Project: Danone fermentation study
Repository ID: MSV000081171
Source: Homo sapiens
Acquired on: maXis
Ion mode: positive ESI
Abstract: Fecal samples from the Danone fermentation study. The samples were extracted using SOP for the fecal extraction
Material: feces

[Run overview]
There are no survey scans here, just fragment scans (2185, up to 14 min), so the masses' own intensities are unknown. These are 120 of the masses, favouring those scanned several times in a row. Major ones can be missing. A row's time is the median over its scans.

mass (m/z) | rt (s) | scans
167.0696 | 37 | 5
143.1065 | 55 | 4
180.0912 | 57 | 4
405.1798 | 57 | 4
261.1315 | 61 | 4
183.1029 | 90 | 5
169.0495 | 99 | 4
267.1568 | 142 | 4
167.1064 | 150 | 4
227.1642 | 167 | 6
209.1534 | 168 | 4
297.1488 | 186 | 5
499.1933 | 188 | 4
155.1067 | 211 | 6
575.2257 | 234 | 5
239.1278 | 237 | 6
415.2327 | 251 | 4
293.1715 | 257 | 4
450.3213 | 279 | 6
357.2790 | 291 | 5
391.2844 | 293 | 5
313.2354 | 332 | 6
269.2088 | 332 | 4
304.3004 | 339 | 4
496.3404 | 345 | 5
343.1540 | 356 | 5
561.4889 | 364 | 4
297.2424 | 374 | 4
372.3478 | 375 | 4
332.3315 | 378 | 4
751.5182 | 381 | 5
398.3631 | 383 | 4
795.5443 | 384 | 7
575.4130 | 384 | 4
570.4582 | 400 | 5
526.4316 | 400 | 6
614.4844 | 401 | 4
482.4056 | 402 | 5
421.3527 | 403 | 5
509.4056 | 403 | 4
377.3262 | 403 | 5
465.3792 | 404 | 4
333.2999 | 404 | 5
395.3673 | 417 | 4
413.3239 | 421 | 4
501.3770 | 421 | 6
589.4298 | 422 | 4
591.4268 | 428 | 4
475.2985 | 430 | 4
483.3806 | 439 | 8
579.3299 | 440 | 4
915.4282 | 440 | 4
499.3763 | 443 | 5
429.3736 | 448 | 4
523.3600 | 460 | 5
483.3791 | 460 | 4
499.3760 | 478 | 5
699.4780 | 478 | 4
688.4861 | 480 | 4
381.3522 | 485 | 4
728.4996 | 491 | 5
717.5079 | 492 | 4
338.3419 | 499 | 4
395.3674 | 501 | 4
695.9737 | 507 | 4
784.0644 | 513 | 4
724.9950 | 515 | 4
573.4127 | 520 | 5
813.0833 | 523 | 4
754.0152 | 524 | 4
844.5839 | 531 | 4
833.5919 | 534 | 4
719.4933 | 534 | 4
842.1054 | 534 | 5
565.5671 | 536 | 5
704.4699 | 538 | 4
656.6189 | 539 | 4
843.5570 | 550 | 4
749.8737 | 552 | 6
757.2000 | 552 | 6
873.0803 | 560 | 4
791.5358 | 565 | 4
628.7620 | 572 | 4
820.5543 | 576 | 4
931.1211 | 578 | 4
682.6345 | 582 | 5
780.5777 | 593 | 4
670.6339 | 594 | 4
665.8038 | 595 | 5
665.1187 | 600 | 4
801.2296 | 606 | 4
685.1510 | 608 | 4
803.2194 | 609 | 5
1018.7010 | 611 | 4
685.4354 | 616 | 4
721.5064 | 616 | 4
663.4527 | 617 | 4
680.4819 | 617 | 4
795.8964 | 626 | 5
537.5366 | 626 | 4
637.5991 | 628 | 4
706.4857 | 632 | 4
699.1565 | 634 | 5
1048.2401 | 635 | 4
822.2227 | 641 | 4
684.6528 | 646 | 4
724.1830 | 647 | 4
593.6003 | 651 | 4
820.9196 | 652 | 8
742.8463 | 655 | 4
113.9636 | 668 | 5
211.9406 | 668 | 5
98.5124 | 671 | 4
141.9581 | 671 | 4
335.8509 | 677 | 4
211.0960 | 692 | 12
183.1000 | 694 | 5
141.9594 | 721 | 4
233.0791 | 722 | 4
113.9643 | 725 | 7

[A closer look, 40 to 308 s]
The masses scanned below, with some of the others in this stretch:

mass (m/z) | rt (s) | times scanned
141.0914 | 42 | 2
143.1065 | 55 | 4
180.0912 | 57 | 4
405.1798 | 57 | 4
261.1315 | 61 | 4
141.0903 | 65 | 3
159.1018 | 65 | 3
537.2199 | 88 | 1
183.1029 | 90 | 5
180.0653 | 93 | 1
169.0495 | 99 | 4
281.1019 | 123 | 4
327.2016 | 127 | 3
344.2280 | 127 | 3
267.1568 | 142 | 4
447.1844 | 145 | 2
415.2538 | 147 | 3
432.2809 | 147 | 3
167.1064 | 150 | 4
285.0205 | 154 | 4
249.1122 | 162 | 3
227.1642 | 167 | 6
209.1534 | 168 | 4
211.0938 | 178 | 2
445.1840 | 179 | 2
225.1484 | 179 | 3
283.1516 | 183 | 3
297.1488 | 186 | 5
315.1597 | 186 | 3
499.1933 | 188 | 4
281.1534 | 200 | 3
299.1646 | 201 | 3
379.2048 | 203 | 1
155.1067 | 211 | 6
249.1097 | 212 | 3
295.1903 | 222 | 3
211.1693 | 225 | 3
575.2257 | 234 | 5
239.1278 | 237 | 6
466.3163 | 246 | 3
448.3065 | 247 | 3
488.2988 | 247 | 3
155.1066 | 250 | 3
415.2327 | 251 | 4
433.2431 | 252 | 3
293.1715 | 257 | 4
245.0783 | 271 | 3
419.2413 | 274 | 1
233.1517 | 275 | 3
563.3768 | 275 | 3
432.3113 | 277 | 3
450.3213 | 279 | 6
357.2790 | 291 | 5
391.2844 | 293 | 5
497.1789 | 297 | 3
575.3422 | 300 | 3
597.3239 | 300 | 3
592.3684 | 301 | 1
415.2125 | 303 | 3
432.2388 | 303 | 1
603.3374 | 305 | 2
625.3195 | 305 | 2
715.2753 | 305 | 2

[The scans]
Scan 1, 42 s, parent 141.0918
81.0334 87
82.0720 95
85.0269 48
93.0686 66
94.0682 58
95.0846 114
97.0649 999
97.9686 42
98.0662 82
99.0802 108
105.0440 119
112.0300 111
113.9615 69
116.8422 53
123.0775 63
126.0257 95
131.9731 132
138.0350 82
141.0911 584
The ion is C8H13O2+. A better scan would help confirm this.
Peak assignments:
- 141.0911 = C8H13O2+ precursor
- 99.0802 = C6H11O+ loss of C2H2O
- 97.0649 = C6H9O+ loss of C2H4O
- 95.0846 = C7H11+ loss of CH2O2
- 81.0334 = C5H5O+ loss of C3H8O

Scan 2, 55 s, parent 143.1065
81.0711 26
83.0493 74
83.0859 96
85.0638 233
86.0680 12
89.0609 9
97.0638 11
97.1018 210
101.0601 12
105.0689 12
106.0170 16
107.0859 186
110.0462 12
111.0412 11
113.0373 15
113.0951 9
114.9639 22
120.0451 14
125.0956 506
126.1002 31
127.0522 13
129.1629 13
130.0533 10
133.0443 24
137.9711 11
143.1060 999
The ion is C8H15O2+.
Peak assignments:
- 143.1060 = C8H15O2+ precursor
- 125.0956 = C8H13O+ loss of H2O
- 107.0859 = C8H11+ loss of 2 H2O
- 97.1018 = C7H13+ loss of CH2O2
- 85.0638 = C5H9O+ loss of C3H6O
- 83.0859 = C6H11+ loss of C2H4O2
- 83.0493 = C5H7O+ loss of C3H8O

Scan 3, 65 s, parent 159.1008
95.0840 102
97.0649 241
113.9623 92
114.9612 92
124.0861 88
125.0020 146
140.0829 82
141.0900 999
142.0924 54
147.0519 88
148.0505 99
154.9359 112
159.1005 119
Likely formula C8H14O3 ([M+H]+, ion C8H15O3+).
Peak assignments:
- 159.1005 = C8H15O3+ precursor
- 141.0900 = C8H13O2+ loss of H2O
- 97.0649 = C6H9O+ loss of C2H6O2

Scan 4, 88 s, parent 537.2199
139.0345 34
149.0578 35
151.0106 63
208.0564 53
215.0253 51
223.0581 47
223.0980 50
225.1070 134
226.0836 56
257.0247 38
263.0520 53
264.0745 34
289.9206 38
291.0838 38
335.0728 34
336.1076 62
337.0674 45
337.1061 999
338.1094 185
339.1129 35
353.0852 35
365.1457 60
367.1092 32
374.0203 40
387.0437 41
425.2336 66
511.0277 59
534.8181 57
Ranked ion formulas (unconfirmed): C27H34N2NaO8+, score 0.11.

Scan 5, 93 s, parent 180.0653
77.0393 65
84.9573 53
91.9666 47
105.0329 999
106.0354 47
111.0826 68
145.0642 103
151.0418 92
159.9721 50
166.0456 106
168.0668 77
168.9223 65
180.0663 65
The ion is C9H10NO3+. Class: Benzene and substituted derivatives.
Peak assignments:
- 180.0663 = C9H10NO3+ precursor
- 105.0329 = C7H5O+ loss of C2H5NO2
- 77.0393 = C6H5+

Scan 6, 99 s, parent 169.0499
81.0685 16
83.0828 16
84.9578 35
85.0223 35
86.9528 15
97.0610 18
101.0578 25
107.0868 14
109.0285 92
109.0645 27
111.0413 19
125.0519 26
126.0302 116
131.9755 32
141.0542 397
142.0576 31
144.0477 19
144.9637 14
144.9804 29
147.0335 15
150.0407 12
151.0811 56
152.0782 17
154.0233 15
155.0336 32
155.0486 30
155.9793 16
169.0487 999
Likely formula C8H8O4 ([M+H]+, ion C8H9O4+).
Structure candidates for C8H8O4 [M+H]+, most likely first:
- 2,6-Dimethoxyquinone, COC1=CC(=O)C=C(OC)C1=O (0.26)
- 3-methoxy-6-methylcyclohex-5-ene-1,2,4-trione, COC1C(=O)C=C(C)C(=O)C1=O (0.12)
- 3-methoxy-5-methylcyclohex-5-ene-1,2,4-trione, COC1C(=O)C(=O)C=C(C)C1=O (0.08)
- not listed (0.54)
Peak assignments:
- 169.0487 = C8H9O4+ precursor
- 155.0336 = C7H7O4+ loss of CH2
- 141.0542 = C7H9O3+ loss of CO
- 126.0302 = C6H6O3+•
- 109.0285 = C6H5O2+ loss of C2H4O2

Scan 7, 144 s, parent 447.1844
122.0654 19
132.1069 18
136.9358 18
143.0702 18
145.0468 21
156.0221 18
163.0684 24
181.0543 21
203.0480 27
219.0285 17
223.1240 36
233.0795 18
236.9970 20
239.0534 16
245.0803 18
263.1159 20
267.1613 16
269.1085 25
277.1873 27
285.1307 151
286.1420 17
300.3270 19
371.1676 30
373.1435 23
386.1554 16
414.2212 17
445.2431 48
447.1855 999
Precursor loses C6H10O5 to 285.1307. Low-mass fragments fit 143.0702 C7H11O3+.

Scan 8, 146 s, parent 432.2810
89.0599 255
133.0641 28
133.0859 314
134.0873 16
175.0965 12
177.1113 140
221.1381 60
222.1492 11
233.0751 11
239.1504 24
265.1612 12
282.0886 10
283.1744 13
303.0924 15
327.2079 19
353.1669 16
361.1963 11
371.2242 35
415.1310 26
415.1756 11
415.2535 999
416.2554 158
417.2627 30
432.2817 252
Likely Nonaethylene glycol, OCCOCCOCCOCCOCCOCCOCCOCCOCCO (C18H38O10, [M+NH4]+). Class: Organooxygen compounds.
Structure candidates for C18H38O10 [M+NH4]+, most likely first:
- Nonaethylene glycol, OCCOCCOCCOCCOCCOCCOCCOCCOCCO (0.87)
- not listed (0.13)
Peak assignments:
- 432.2817 = C18H42NO10+ precursor
- 415.2535 = C18H39O10+ loss of NH3
- 221.1381 = C10H21O5+ from *CCOCCOCCOCCOCCO
- 177.1113 = C8H17O4+ from *CCOCCOCCOCCO
- 133.0859 = C6H13O3+ from *CCOCCOCCO
- 89.0599 = C4H9O2+ from *CCOCCO

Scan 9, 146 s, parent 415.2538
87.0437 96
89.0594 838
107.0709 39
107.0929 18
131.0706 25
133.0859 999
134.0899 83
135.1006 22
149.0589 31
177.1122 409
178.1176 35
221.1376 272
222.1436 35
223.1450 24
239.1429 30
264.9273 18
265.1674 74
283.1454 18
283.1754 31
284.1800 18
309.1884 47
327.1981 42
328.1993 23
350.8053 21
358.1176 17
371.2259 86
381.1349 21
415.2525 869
Elutes with scan 8, and together they fit one molecule, C18H38O10, as [M+NH4]+ there and [M+H]+ here. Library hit: Nonaethylene glycol; C18H38O10; [M+H]+; OCCOCCOCCOCCOCCOCCOCCOCCOCCO. Class: Organooxygen compounds.
Peak assignments:
- 415.2525 = C18H39O10+ precursor
- 371.2259 = C16H35O9+ loss of C2H4O
- 283.1754 = C12H27O7+ from *OCCOCCOCCOCCOCCOCCO
- 221.1376 = C10H21O5+ from *CCOCCOCCOCCOCCO
- 177.1122 = C8H17O4+ from *CCOCCOCCOCCO
- 133.0859 = C6H13O3+ from *CCOCCOCCO
- 131.0706 = C6H11O3+
- 107.0709 = C4H11O3+ from *OCCOCCO
- 89.0594 = C4H9O2+ from *CCOCCO
- 87.0437 = C4H7O2+

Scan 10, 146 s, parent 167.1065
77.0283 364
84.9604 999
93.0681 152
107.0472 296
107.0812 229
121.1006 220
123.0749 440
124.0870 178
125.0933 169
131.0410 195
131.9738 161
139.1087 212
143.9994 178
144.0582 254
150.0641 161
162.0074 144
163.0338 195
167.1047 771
Likely formula C10H14O2 ([M+H]+, ion C10H15O2+).

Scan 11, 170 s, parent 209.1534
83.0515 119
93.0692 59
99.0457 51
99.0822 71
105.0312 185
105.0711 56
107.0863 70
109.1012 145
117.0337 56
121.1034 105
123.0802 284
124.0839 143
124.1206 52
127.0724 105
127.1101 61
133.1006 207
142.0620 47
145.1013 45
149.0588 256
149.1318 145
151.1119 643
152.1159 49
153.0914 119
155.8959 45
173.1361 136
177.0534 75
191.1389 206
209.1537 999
The ion is C13H21O2+.
Structure candidates for C13H20O2 [M+H]+, most likely first:
- CC(=O)C=CC12OC1(C)CCCC2(C)C (0.33)
- hydroxy-beta-ionone, CC(=O)C=CC1=C(C)CC(O)CC1(C)C (0.09)
- 2,4,4-Trimethyl-3-(3-oxobutyl)cyclohex-2-enone, CC(=O)CCC1=C(C)C(=O)CCC1(C)C (0.05)
- not listed (0.53)
Peak assignments:
- 209.1537 = C13H21O2+ precursor
- 153.0914 = C9H13O2+ loss of C4H8
- 151.1119 = C10H15O+ loss of C3H6O
- 149.1318 = C11H17+ loss of C2H4O2
- 145.1013 = C11H13+
- 133.1006 = C10H13+ loss of C3H8O2
- 123.0802 = C8H11O+ loss of C5H10O
- 109.1012 = C8H13+
- 107.0863 = C8H11+
- 93.0692 = C7H9+

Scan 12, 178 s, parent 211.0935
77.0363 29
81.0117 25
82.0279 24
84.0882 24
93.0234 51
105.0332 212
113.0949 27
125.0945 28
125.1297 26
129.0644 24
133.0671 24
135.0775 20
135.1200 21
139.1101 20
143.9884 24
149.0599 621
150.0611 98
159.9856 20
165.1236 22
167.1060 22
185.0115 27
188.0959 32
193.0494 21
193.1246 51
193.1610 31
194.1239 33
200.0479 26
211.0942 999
Tentative composition C9H16NaO4+. A better scan would help confirm this.

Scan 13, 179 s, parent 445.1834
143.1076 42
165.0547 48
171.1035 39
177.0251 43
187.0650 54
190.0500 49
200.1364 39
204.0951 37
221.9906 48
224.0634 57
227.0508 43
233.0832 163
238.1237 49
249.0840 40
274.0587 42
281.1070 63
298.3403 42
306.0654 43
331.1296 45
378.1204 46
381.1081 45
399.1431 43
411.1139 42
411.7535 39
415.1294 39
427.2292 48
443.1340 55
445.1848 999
Tentative composition C22H30NaO8+. A better scan would help confirm this.

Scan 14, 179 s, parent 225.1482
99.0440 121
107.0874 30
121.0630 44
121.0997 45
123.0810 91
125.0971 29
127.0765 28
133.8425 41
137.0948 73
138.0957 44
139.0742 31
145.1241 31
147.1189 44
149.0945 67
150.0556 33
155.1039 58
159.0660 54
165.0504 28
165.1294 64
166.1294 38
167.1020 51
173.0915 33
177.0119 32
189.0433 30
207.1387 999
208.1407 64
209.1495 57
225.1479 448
Likely formula C13H20O3 ([M+H]+, ion C13H21O3+).
Structure candidates for C13H20O3 [M+H]+, most likely first:
- Annuionone A, CC(=O)CCC1C2(C)COC1(C)CC(=O)C2 (0.09)
- Cadopherone D, CCC(C)C1=C2C(=O)OCC2C(C)C(C)O1 (0.05)
- CC(C)C1(O)CCCC2=C1C(=O)CC2(C)O (0.04)
- 3,4-Dihydroxy-beta-ionone, CC(=O)C=CC1=C(C)C(O)C(O)CC1(C)C (0.03)
- not listed (0.79)
Peak assignments:
- 225.1479 = C13H21O3+ precursor
- 207.1387 = C13H19O2+ loss of H2O
- 123.0810 = C8H11O+
- 99.0440 = C5H7O2+

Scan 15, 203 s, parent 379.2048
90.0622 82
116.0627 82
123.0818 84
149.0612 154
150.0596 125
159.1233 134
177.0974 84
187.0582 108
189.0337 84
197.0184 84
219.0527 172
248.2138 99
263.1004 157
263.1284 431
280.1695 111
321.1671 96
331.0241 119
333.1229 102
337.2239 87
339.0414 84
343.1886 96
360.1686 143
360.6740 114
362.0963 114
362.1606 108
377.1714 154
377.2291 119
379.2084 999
Low-mass fragments fit 159.1233 C6H15N4O+.

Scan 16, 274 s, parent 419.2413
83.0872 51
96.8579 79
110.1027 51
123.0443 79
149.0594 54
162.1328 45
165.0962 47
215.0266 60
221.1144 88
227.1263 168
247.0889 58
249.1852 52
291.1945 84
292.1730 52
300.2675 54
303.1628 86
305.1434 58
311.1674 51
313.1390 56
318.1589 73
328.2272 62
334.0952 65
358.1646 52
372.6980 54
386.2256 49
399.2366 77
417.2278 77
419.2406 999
Low-mass fragments fit 123.0443 C7H7O2+.

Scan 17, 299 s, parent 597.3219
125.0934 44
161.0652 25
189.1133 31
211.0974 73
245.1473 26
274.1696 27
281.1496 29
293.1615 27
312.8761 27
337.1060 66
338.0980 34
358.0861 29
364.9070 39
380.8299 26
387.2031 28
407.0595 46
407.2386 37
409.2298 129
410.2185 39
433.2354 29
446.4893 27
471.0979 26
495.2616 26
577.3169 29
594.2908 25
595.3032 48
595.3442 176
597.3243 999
Tentative composition C29H50NaO11+. A better scan would help confirm this.

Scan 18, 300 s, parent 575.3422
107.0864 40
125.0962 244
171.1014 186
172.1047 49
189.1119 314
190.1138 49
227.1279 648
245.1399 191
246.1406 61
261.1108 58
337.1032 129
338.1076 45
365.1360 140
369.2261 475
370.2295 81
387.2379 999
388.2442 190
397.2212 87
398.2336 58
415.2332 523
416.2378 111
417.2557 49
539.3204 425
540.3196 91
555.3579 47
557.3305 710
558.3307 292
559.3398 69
Tentative composition C29H51O11+.
Peak assignments:
- 557.3305 = C29H49O10+ loss of H2O
- 539.3204 = C29H47O9+ loss of 2 H2O
- 415.2332 = C21H35O8+
- 397.2212 = C21H33O7+
- 387.2379 = C20H35O7+
- 369.2261 = C20H33O6+
- 261.1108 = C15H17O4+
- 227.1279 = C12H19O4+
- 189.1119 = C9H17O4+
- 171.1014 = C9H15O3+
- 125.0962 = C8H13O+

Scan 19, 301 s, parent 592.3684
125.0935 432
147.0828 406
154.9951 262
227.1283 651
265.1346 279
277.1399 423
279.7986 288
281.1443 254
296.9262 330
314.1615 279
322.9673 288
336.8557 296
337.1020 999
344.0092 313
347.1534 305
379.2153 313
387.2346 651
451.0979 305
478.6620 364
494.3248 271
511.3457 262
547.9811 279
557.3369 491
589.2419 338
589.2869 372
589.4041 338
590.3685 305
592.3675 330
The ion is C29H54NO11+. A better scan would help confirm this.

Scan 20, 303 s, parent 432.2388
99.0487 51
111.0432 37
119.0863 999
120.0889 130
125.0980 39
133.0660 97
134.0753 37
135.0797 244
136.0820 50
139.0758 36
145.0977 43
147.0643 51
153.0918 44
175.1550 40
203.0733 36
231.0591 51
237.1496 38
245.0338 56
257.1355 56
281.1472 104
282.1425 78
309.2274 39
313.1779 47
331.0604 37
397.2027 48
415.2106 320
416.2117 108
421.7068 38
Tentative composition C24H34NO6+.
Peak assignments:
- 415.2106 = C24H31O6+ loss of NH3
- 397.2027 = C24H29O5+ loss of H2O + NH3
- 313.1779 = C20H25O3+
- 147.0643 = C6H11O4+
- 135.0797 = C9H11O+
- 119.0863 = C9H11+

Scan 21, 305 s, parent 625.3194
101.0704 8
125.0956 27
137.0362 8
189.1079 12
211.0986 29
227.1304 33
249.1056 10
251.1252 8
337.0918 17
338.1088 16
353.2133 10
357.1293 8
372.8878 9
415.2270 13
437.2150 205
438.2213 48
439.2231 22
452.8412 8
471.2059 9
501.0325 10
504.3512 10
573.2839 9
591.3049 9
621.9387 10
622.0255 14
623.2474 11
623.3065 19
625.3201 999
Tentative composition C30H50NaO12+. A better scan would help confirm this.
Structure candidates for C30H50O12 [M+Na]+, most likely first:
- CC(CC(=O)O)OC1OC(COC(=O)C(C)(C)C)C(OC(=O)C(C)(C)C)C(OC(=O)C(C)(C)C)C1OC(=O)C(C)(C)C (0.14)
- not listed (0.86)
Peak assignments:
- 625.3201 = C30H50NaO12+ precursor
- 337.0918 = C16H17O8+
- 251.1252 = C12H20NaO4+
- 125.0956 = C8H13O+

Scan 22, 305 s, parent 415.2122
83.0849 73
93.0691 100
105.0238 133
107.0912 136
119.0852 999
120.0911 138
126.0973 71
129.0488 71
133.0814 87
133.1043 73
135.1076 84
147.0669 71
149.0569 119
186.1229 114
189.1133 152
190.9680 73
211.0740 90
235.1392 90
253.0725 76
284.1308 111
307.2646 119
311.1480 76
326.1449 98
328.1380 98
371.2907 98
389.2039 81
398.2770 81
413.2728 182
The ion is C24H31O6+. A better scan would help confirm this.

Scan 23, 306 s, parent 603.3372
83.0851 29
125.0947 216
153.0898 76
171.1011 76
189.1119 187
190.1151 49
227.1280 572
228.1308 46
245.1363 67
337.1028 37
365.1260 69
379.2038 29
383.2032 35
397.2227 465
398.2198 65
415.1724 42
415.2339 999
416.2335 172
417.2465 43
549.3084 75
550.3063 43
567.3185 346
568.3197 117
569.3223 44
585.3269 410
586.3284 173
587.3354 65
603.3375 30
Tentative composition C30H51O12+.
Peak assignments:
- 603.3375 = C30H51O12+ precursor
- 585.3269 = C30H49O11+ loss of H2O
- 567.3185 = C30H47O10+ loss of 2 H2O
- 417.2465 = C21H37O8+
- 415.2339 = C21H35O8+
- 397.2227 = C21H33O7+
- 227.1280 = C12H19O4+
- 189.1119 = C9H17O4+
- 171.1011 = C9H15O3+

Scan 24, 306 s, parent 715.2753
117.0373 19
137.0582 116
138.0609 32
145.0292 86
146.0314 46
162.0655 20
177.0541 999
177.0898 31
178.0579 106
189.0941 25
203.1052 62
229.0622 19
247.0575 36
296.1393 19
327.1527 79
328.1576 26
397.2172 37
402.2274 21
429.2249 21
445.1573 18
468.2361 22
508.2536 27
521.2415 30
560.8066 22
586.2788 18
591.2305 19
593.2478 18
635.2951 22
Tentative composition C40H43O12+. A better scan would help confirm this.
Structure candidates for C40H42O12 [M+H]+, most likely first:
- COc1cc(C=CC(=O)OCC(Cc2ccc(O)c(OC)c2)C(COC(=O)C=Cc2ccc(O)c(OC)c2)Cc2ccc(O)c(OC)c2)ccc1O (0.25)
- COc1ccc(C=CC(=O)OCC(Cc2ccc(O)c(OC)c2)C(COC(=O)C=Cc2ccc(O)c(OC)c2)Cc2ccc(O)c(OC)c2)cc1O (0.14)
- not listed (0.61)
Peak assignments:
- 203.1052 = C13H15O2+
- 177.0541 = C10H9O3+
- 145.0292 = C9H5O2+

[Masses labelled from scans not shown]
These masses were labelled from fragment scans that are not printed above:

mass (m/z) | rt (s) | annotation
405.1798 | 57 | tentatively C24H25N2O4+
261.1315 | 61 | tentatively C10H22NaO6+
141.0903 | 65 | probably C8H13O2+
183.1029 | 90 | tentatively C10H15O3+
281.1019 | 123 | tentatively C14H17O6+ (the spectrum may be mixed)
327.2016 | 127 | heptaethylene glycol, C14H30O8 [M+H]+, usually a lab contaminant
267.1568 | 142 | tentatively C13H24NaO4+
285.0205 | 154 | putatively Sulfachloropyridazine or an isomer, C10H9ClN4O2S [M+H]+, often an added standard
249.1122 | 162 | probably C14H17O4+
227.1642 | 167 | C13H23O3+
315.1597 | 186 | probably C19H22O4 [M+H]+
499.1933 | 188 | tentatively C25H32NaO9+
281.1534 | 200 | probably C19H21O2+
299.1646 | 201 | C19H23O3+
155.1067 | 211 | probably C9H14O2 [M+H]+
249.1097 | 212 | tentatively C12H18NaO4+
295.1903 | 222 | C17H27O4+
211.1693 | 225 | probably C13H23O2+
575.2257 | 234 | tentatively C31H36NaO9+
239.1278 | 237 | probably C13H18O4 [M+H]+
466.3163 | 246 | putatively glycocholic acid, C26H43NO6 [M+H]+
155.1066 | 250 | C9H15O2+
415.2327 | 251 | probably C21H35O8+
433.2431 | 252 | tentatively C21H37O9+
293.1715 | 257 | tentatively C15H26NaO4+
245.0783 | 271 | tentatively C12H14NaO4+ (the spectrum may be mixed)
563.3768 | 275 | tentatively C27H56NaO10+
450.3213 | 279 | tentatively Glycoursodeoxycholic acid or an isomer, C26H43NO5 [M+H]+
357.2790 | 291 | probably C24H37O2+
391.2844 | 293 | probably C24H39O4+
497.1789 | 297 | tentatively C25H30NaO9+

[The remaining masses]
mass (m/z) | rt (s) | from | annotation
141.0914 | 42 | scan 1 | probably C8H13O2+
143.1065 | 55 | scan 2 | C8H15O2+
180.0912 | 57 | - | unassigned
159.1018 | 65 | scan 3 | probably C8H14O3 [M+H]+
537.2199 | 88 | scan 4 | unassigned
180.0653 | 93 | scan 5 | C9H10NO3+
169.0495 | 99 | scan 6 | probably C8H8O4 [M+H]+
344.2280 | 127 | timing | probably [M+NH4]+ of the molecule that gives 327.2016 (heptaethylene glycol), usually a lab contaminant
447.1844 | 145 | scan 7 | unassigned
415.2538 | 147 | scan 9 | putatively Nonaethylene glycol, C18H38O10 [M+H]+, usually a lab contaminant
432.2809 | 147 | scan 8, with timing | probably [M+NH4]+ of the molecule that gives 415.2538 (putatively Nonaethylene glycol), usually a lab contaminant
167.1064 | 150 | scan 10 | probably C10H14O2 [M+H]+
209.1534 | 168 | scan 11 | C13H21O2+
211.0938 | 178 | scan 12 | tentatively C9H16NaO4+
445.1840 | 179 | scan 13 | tentatively C22H30NaO8+
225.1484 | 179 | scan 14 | probably C13H20O3 [M+H]+
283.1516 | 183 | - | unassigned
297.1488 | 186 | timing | probably [M+H-H2O]+ of the molecule that gives 315.1597 (C19H22O4)
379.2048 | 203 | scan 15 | unassigned
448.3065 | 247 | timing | probably [M+H-H2O]+ of the molecule that gives 466.3163 (putatively glycocholic acid)
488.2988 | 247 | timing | probably [M+Na]+ of the molecule that gives 466.3163 (putatively glycocholic acid)
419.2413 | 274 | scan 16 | unassigned
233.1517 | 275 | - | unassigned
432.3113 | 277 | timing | probably [M+H-H2O]+ of the molecule that gives 450.3213 (tentatively Glycoursodeoxycholic acid or an isomer)
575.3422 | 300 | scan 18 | tentatively C29H51O11+
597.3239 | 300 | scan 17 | tentatively C29H50NaO11+
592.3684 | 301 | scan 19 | probably C29H54NO11+
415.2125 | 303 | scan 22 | probably C24H31O6+
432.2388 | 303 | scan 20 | tentatively C24H34NO6+
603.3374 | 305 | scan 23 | tentatively C30H51O12+
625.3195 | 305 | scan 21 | tentatively C30H50NaO12+
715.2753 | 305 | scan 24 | tentatively C40H43O12+

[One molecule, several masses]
- At 127 s, 2 masses probably come from one molecule, heptaethylene glycol (C14H30O8), usually a lab contaminant: 327.2016 [M+H]+ and 344.2280 [M+NH4]+.
- At 147 s, 2 masses probably come from one molecule, putatively Nonaethylene glycol (C18H38O10), usually a lab contaminant: 415.2538 [M+H]+ and 432.2809 [M+NH4]+.
- At 186 s, 2 masses probably come from one molecule, C19H22O4: 315.1597 [M+H]+ and 297.1488 [M+H-H2O]+.
- At 246 s, 3 masses probably come from one molecule, putatively glycocholic acid (C26H43NO6): 466.3163 [M+H]+, 488.2988 [M+Na]+ and 448.3065 [M+H-H2O]+.
- At 279 s, 2 masses probably come from one molecule, tentatively Glycoursodeoxycholic acid or an isomer (C26H43NO5): 450.3213 [M+H]+ and 432.3113 [M+H-H2O]+.